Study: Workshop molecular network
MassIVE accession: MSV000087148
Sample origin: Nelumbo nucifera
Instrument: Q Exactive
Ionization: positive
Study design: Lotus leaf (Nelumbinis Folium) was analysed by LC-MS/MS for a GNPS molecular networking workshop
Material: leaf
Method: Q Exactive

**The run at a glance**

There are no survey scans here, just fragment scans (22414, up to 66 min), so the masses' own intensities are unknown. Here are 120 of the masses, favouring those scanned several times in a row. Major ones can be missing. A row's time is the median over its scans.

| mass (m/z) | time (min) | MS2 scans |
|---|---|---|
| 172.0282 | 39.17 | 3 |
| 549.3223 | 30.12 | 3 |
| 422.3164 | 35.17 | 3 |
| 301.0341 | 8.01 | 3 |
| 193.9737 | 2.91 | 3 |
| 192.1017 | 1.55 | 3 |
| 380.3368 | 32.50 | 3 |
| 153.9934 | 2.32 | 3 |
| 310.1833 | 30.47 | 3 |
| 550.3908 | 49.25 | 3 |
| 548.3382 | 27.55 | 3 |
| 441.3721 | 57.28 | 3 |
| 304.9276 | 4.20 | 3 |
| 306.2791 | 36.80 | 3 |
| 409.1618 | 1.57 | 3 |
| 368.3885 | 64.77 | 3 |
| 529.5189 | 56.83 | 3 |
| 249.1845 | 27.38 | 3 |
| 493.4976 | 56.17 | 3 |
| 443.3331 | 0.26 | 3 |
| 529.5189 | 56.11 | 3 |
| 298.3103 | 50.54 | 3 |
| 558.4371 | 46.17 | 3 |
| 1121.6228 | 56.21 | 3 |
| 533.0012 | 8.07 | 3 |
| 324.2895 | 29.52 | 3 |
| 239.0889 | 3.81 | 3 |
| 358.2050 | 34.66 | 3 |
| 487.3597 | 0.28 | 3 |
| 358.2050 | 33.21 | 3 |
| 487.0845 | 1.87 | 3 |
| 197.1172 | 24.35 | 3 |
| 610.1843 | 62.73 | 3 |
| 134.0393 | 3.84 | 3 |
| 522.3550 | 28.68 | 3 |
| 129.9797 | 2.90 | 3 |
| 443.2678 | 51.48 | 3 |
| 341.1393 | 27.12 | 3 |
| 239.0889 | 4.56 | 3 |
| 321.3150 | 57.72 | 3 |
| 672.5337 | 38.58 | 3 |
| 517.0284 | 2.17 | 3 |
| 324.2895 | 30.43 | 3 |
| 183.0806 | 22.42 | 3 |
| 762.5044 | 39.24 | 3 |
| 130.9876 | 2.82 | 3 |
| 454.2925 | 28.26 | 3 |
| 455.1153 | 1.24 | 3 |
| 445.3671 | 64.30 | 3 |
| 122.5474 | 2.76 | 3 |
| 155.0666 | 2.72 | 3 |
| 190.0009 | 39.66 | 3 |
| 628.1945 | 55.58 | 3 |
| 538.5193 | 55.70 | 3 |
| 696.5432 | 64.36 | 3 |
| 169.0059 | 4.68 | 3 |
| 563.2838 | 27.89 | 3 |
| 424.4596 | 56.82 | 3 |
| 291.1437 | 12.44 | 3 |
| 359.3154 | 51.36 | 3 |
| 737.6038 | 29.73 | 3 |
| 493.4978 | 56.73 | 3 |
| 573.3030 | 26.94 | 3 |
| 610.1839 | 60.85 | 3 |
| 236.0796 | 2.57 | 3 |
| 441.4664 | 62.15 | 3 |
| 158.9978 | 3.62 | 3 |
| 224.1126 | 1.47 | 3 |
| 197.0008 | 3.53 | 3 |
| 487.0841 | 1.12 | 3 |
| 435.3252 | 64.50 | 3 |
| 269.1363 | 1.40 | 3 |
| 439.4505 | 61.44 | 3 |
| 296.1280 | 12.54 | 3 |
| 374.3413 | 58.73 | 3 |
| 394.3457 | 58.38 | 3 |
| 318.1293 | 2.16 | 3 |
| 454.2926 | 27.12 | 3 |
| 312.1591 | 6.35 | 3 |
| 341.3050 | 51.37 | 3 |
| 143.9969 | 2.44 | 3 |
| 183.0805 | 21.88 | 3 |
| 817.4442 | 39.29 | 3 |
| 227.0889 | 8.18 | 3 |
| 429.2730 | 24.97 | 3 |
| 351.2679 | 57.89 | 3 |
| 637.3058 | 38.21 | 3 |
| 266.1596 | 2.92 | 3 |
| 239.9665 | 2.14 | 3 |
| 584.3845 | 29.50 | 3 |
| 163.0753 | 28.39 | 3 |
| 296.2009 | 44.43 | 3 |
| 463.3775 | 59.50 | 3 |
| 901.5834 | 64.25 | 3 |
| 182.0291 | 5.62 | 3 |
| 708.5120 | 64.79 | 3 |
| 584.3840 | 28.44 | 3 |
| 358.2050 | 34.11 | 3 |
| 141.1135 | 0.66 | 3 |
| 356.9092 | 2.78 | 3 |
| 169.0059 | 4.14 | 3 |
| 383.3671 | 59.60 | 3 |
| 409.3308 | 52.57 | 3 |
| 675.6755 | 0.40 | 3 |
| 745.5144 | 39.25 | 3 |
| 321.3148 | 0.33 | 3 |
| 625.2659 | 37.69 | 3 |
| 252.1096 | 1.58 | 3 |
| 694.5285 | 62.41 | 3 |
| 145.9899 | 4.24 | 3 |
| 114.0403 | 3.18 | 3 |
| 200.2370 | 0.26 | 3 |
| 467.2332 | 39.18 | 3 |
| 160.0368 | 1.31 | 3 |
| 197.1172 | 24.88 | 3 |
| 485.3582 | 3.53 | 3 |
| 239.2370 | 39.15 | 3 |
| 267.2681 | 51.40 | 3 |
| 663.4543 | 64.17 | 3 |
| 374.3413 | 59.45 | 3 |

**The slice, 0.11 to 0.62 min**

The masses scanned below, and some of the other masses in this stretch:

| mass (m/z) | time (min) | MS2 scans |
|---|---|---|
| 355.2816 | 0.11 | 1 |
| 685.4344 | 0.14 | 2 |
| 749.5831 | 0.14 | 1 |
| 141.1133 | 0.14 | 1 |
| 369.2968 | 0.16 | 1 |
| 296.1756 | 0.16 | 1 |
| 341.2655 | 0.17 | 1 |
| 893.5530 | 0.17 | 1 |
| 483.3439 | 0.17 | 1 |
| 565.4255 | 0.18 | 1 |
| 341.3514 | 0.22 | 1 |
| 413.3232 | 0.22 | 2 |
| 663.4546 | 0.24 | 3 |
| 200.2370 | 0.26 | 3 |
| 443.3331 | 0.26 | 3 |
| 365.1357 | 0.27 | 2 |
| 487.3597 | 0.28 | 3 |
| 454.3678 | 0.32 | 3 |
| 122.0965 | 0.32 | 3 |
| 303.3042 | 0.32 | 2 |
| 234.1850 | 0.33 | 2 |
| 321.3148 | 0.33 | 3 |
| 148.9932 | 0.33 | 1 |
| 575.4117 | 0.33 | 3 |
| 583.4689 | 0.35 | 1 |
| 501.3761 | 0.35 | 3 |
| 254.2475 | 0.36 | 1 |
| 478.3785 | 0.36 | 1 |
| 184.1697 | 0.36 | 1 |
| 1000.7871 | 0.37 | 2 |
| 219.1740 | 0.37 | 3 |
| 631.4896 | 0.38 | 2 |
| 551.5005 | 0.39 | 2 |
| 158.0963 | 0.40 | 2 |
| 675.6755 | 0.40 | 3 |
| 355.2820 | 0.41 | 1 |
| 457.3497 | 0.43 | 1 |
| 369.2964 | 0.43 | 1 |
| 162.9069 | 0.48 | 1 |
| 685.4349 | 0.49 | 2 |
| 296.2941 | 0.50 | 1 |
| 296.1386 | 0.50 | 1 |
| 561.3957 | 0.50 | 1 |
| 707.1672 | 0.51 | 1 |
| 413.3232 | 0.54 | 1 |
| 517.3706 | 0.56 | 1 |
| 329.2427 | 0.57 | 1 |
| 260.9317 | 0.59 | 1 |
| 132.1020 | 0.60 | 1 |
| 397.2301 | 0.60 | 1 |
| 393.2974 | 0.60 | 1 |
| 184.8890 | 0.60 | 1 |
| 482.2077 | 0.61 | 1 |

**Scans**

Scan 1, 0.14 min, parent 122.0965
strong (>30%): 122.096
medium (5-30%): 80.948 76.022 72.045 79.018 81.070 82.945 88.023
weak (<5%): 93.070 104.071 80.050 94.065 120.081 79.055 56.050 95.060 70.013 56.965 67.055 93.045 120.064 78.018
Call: Best ion formula, uncertain: C8H12N+. This spectrum alone may not be enough to confirm it.

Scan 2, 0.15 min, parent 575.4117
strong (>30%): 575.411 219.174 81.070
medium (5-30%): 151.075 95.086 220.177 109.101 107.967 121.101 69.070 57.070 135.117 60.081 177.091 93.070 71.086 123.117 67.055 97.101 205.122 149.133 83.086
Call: By mass alone: 149.133 C11H17+, 135.117 C10H15+, 123.117 C9H15+, 121.101 C9H13+, 109.101 C8H13+, 97.101 C7H13+, 95.086 C7H11+, 93.070 C7H9+, 83.086 C6H11+, 81.070 C6H9+, 71.086 C5H11+, 69.070 C5H9+, 67.055 C5H7+, 60.081 C3H10N+. No formula scored well. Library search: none.

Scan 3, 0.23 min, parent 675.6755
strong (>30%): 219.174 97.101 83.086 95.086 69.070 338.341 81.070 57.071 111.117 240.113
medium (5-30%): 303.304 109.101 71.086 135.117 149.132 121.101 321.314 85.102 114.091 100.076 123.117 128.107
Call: Composition C44H87N2O2+; not identified further. Confidence 1.00.
Assigned peaks: 219.174 = C15H23O+; 149.132 = C11H17+; 135.117 = C10H15+; 128.107 = C7H14NO+; 123.117 = C9H15+; 121.101 = C9H13+; 114.091 = C6H12NO+; 111.117 = C8H15+; 109.101 = C8H13+; 100.076 = C5H10NO+; 97.101 = C7H13+; 95.086 = C7H11+; 85.102 = C6H13+; 83.086 = C6H11+; 81.070 = C6H9+; 71.086 = C5H11+; 69.070 = C5H9+; 57.071 = C4H9+

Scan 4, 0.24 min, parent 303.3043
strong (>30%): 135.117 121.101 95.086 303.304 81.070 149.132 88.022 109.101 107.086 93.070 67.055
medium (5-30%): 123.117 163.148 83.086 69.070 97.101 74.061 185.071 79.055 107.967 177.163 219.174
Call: Composition C22H39+; not identified further. Confidence 0.98.
Assigned peaks: 303.304 = C22H39+ (precursor); 177.163 = C13H21+ loss of C9H18; 163.148 = C12H19+ loss of C10H20; 149.132 = C11H17+ loss of C11H22; 135.117 = C10H15+ loss of C12H24; 123.117 = C9H15+ loss of C13H24; 121.101 = C9H13+ loss of C13H26; 109.101 = C8H13+ loss of C14H26; 107.086 = C8H11+ loss of C14H28; 97.101 = C7H13+; 95.086 = C7H11+; 93.070 = C7H9+; 83.086 = C6H11+; 81.070 = C6H9+; 79.055 = C6H7+; 69.070 = C5H9+; 67.055 = C5H7+
Candidates for C22H40O [M+H-H2O]+, with the chance of each: 2-ethyl-3-[(2Z,5Z)-octadeca-2,5-dienyl]oxirane, CCCCCCCCCCCCC=CCC=CCC1OC1CC, p=0.05; CCC=CCC=CCC=CC(O)CCCCCCCCCCC (in silico), p=0.03; 2-dodecyl-3-[(2Z,5Z)-octa-2,5-dienyl]oxirane, CCC=CCC=CCC1OC1CCCCCCCCCCCC, p=0.03; none of these, p=0.89

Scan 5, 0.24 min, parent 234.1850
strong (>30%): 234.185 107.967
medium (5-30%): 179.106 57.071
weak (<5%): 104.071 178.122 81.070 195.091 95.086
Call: Best ion formula, uncertain: C15H24NO+.

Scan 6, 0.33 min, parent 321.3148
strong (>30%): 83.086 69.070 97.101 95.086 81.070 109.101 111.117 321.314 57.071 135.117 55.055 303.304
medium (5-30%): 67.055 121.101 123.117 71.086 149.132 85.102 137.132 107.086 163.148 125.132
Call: Composition C22H41O+; not identified further. Confidence 1.00. Class: Fatty Acyls.
Assigned peaks: 321.314 = C22H41O+ (precursor); 303.304 = C22H39+ loss of H2O; 163.148 = C12H19+ loss of C10H22O; 149.132 = C11H17+ loss of C11H24O; 137.132 = C10H17+ loss of C12H24O; 135.117 = C10H15+ loss of C12H26O; 125.132 = C9H17+ loss of C13H24O; 123.117 = C9H15+ loss of C13H26O; 121.101 = C9H13+; 111.117 = C8H15+; 109.101 = C8H13+; 107.086 = C8H11+; 97.101 = C7H13+; 95.086 = C7H11+; 85.102 = C6H13+; 83.086 = C6H11+; 81.070 = C6H9+; 71.086 = C5H11+; 69.070 = C5H9+; 67.055 = C5H7+; 57.071 = C4H9+; 55.055 = C4H7+

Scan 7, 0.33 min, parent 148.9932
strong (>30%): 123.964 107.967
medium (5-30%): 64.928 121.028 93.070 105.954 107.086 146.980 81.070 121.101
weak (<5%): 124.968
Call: No formula scored well. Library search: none.

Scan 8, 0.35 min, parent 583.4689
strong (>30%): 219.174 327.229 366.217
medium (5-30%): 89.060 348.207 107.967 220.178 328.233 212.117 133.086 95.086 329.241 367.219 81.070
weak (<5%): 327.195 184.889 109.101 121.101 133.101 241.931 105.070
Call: Best ion formula, uncertain: C36H64NaO4+.

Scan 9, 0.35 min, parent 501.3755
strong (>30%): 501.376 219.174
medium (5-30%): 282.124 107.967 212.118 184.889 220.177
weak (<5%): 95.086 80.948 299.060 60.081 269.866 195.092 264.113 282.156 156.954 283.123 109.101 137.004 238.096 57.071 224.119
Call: By mass alone: 109.101 C8H13+, 95.086 C7H11+. No formula scored well. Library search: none.

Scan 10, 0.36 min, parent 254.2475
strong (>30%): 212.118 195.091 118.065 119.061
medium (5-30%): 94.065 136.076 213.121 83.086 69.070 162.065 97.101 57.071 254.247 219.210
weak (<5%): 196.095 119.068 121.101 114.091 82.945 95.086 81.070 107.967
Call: By mass alone: 97.101 C7H13+, 83.086 C6H11+. No formula scored well. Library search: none.

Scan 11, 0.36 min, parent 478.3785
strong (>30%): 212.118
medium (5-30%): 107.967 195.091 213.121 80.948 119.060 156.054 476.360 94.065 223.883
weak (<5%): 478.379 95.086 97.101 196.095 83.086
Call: Ion C31H48N3O+, likely [M+H]+ of C31H47N3O; structure open. Confidence 0.88. Class: Benzene and substituted derivatives.
Assigned peaks: 478.379 = C31H48N3O+ (precursor); 212.118 = C13H14N3+; 195.091 = C13H11N2+; 119.060 = C7H7N2+; 97.101 = C7H13+; 95.086 = C7H11+; 94.065 = C6H8N+; 83.086 = C6H11+
Candidates for C31H47N3O [M+H]+, with the chance of each: CCCCCCCCCCCCCCCCCC(=O)NC(=Nc1ccccc1)Nc1ccccc1 (in silico), p=0.20; none of these, p=0.80

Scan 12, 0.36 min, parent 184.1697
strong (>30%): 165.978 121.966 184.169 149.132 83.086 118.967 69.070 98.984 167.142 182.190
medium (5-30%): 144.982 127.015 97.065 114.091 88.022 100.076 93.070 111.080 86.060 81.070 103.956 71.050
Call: Best ion formula, uncertain: C11H22NO+. Confidence 0.65.
Assigned peaks: 184.169 = C11H22NO+ (precursor); 167.142 = C11H19O+ loss of NH3; 149.132 = C11H17+ loss of H2O + NH3; 114.091 = C6H12NO+ loss of C5H10; 111.080 = C7H11O+ loss of C4H11N; 100.076 = C5H10NO+ loss of C6H12; 97.065 = C6H9O+ loss of C5H13N; 93.070 = C7H9+; 86.060 = C4H8NO+ loss of C7H14; 83.086 = C6H11+ loss of C5H11NO; 81.070 = C6H9+ loss of C5H13NO; 71.050 = C4H7O+ loss of C7H15N; 69.070 = C5H9+ loss of C6H13NO

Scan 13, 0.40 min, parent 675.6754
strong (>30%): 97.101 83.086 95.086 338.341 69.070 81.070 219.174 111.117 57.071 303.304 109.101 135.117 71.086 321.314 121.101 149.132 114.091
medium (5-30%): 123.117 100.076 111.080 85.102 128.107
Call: Composition C44H87N2O2+; not identified further. Confidence 0.99. Class: Fatty Acyls.
Assigned peaks: 219.174 = C15H23O+; 149.132 = C11H17+; 135.117 = C10H15+; 128.107 = C7H14NO+; 123.117 = C9H15+; 121.101 = C9H13+; 114.091 = C6H12NO+; 111.117 = C8H15+; 111.080 = C7H11O+; 109.101 = C8H13+; 100.076 = C5H10NO+; 97.101 = C7H13+; 95.086 = C7H11+; 85.102 = C6H13+; 83.086 = C6H11+; 81.070 = C6H9+; 71.086 = C5H11+; 69.070 = C5H9+; 57.071 = C4H9+

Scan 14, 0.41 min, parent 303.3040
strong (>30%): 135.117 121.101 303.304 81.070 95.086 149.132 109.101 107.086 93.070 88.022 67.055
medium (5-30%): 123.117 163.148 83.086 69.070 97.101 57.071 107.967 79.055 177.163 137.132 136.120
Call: Composition C22H39+; not identified further. Possibly formed in the source. Confidence 0.98.
Assigned peaks: 303.304 = C22H39+ (precursor); 177.163 = C13H21+ loss of C9H18; 163.148 = C12H19+ loss of C10H20; 149.132 = C11H17+ loss of C11H22; 137.132 = C10H17+ loss of C12H22; 135.117 = C10H15+ loss of C12H24; 123.117 = C9H15+ loss of C13H24; 121.101 = C9H13+ loss of C13H26; 109.101 = C8H13+ loss of C14H26; 107.086 = C8H11+ loss of C14H28; 97.101 = C7H13+; 95.086 = C7H11+; 93.070 = C7H9+; 83.086 = C6H11+; 81.070 = C6H9+; 79.055 = C6H7+; 69.070 = C5H9+; 67.055 = C5H7+; 57.071 = C4H9+

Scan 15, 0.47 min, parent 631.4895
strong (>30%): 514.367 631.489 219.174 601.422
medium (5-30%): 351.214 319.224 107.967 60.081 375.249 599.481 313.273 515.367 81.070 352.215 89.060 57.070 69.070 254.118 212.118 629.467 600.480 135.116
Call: By mass alone: 89.060 C4H9O2+, 81.070 C6H9+, 60.081 C3H10N+. No formula scored well. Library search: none.

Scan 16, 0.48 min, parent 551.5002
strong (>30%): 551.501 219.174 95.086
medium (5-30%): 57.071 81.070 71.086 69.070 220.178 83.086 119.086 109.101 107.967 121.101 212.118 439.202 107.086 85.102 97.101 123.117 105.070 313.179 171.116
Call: By mass alone: 123.117 C9H15+, 121.101 C9H13+, 119.086 C9H11+, 109.101 C8H13+, 107.086 C8H11+, 105.070 C8H9+, 97.101 C7H13+, 95.086 C7H11+, 83.086 C6H11+, 81.070 C6H9+, 69.070 C5H9+. No formula scored well. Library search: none.

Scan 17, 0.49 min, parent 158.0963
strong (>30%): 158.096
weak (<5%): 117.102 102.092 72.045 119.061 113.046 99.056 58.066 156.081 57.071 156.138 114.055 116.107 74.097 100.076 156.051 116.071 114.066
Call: Best ion formula, uncertain: C11H12N+. This spectrum alone may not be enough to confirm it.

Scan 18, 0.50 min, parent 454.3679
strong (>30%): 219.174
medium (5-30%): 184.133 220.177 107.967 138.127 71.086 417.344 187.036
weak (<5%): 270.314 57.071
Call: By mass alone: 138.127 C9H16N+, 71.086 C5H11+. No formula scored well. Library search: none.

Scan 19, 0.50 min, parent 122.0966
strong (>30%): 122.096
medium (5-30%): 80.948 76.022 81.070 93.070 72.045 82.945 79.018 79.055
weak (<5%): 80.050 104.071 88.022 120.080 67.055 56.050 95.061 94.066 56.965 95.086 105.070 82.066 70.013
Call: Best ion formula, uncertain: C8H12N+. This spectrum alone may not be enough to confirm it.

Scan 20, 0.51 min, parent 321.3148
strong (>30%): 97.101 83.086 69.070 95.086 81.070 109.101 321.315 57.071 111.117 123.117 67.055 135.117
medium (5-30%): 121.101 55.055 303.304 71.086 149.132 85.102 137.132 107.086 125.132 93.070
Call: Composition C22H41O+; not identified further. Confidence 1.00. Class: Fatty Acyls.
Assigned peaks: 321.315 = C22H41O+ (precursor); 149.132 = C11H17+ loss of C11H24O; 137.132 = C10H17+ loss of C12H24O; 135.117 = C10H15+ loss of C12H26O; 125.132 = C9H17+ loss of C13H24O; 123.117 = C9H15+ loss of C13H26O; 121.101 = C9H13+; 111.117 = C8H15+; 109.101 = C8H13+; 107.086 = C8H11+; 97.101 = C7H13+; 95.086 = C7H11+; 93.070 = C7H9+; 85.102 = C6H13+; 83.086 = C6H11+; 81.070 = C6H9+; 71.086 = C5H11+; 69.070 = C5H9+; 67.055 = C5H7+; 57.071 = C4H9+; 55.055 = C4H7+

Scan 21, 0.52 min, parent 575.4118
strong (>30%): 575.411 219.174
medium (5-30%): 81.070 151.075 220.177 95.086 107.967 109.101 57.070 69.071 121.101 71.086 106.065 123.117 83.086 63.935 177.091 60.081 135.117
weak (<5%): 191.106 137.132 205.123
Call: By mass alone: 137.132 C10H17+, 135.117 C10H15+, 123.117 C9H15+, 121.101 C9H13+, 109.101 C8H13+, 106.065 C7H8N+, 95.086 C7H11+, 83.086 C6H11+, 81.070 C6H9+, 71.086 C5H11+. No formula scored well. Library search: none.

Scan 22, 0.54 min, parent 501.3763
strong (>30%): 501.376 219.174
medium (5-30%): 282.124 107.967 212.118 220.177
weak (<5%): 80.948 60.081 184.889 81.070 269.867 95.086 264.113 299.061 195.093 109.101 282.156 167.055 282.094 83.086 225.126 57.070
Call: By mass alone: 109.101 C8H13+, 95.086 C7H11+, 83.086 C6H11+, 81.070 C6H9+, 60.081 C3H10N+. No formula scored well. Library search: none.

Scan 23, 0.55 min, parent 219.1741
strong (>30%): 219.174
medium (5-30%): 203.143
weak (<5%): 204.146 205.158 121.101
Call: Composition C15H23O+; not identified further. Possibly formed in the source. Confidence 0.99.
Assigned peaks: 219.174 = C15H23O+ (precursor); 205.158 = C14H21O+ loss of CH2; 203.143 = C14H19O+ loss of CH4; 121.101 = C9H13+ loss of C6H10O

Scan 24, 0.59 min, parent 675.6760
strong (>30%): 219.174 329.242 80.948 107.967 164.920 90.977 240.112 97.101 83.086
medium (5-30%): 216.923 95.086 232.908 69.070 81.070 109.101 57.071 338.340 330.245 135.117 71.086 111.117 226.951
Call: Composition C44H87N2O2+; not identified further. A better scan would help confirm this.

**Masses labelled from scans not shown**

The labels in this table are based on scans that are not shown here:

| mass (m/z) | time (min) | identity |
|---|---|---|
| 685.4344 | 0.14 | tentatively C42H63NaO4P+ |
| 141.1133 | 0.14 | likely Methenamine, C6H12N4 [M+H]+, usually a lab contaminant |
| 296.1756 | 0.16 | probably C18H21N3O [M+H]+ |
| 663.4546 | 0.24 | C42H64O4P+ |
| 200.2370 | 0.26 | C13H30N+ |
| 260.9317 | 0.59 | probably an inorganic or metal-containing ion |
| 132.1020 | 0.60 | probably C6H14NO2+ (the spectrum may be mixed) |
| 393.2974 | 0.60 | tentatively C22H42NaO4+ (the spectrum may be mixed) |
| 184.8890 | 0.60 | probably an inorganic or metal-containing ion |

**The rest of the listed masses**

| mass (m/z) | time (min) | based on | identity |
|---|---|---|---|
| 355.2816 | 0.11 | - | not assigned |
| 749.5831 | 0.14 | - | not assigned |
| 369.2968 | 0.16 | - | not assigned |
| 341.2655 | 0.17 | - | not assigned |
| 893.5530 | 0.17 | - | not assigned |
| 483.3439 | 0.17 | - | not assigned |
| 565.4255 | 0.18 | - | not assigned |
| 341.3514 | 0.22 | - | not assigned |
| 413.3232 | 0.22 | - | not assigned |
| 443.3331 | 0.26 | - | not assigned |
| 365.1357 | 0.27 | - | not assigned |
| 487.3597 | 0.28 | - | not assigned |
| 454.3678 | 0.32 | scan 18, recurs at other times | not assigned (perhaps background, or a peak's tail) |
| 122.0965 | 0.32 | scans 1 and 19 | tentatively C8H12N+ |
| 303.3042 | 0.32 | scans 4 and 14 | C22H39+ |
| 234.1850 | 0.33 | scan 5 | tentatively C15H24NO+ |
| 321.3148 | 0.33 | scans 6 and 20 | C22H41O+ |
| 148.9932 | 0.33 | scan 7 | not assigned |
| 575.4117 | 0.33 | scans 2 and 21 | not assigned |
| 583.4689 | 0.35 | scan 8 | tentatively C36H64NaO4+ |
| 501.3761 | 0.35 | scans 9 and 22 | not assigned |
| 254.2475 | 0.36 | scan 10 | not assigned |
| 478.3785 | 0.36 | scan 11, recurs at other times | probably C31H47N3O [M+H]+ (perhaps background, or a peak's tail) |
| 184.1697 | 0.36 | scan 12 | tentatively C11H22NO+ |
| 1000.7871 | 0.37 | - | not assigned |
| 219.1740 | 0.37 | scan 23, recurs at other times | C15H23O+ (perhaps background, or a peak's tail) |
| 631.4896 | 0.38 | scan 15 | not assigned |
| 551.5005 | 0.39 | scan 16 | not assigned |
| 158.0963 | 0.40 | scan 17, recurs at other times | tentatively C11H12N+ (perhaps background, or a peak's tail) |
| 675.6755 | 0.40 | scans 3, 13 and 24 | C44H87N2O2+ |
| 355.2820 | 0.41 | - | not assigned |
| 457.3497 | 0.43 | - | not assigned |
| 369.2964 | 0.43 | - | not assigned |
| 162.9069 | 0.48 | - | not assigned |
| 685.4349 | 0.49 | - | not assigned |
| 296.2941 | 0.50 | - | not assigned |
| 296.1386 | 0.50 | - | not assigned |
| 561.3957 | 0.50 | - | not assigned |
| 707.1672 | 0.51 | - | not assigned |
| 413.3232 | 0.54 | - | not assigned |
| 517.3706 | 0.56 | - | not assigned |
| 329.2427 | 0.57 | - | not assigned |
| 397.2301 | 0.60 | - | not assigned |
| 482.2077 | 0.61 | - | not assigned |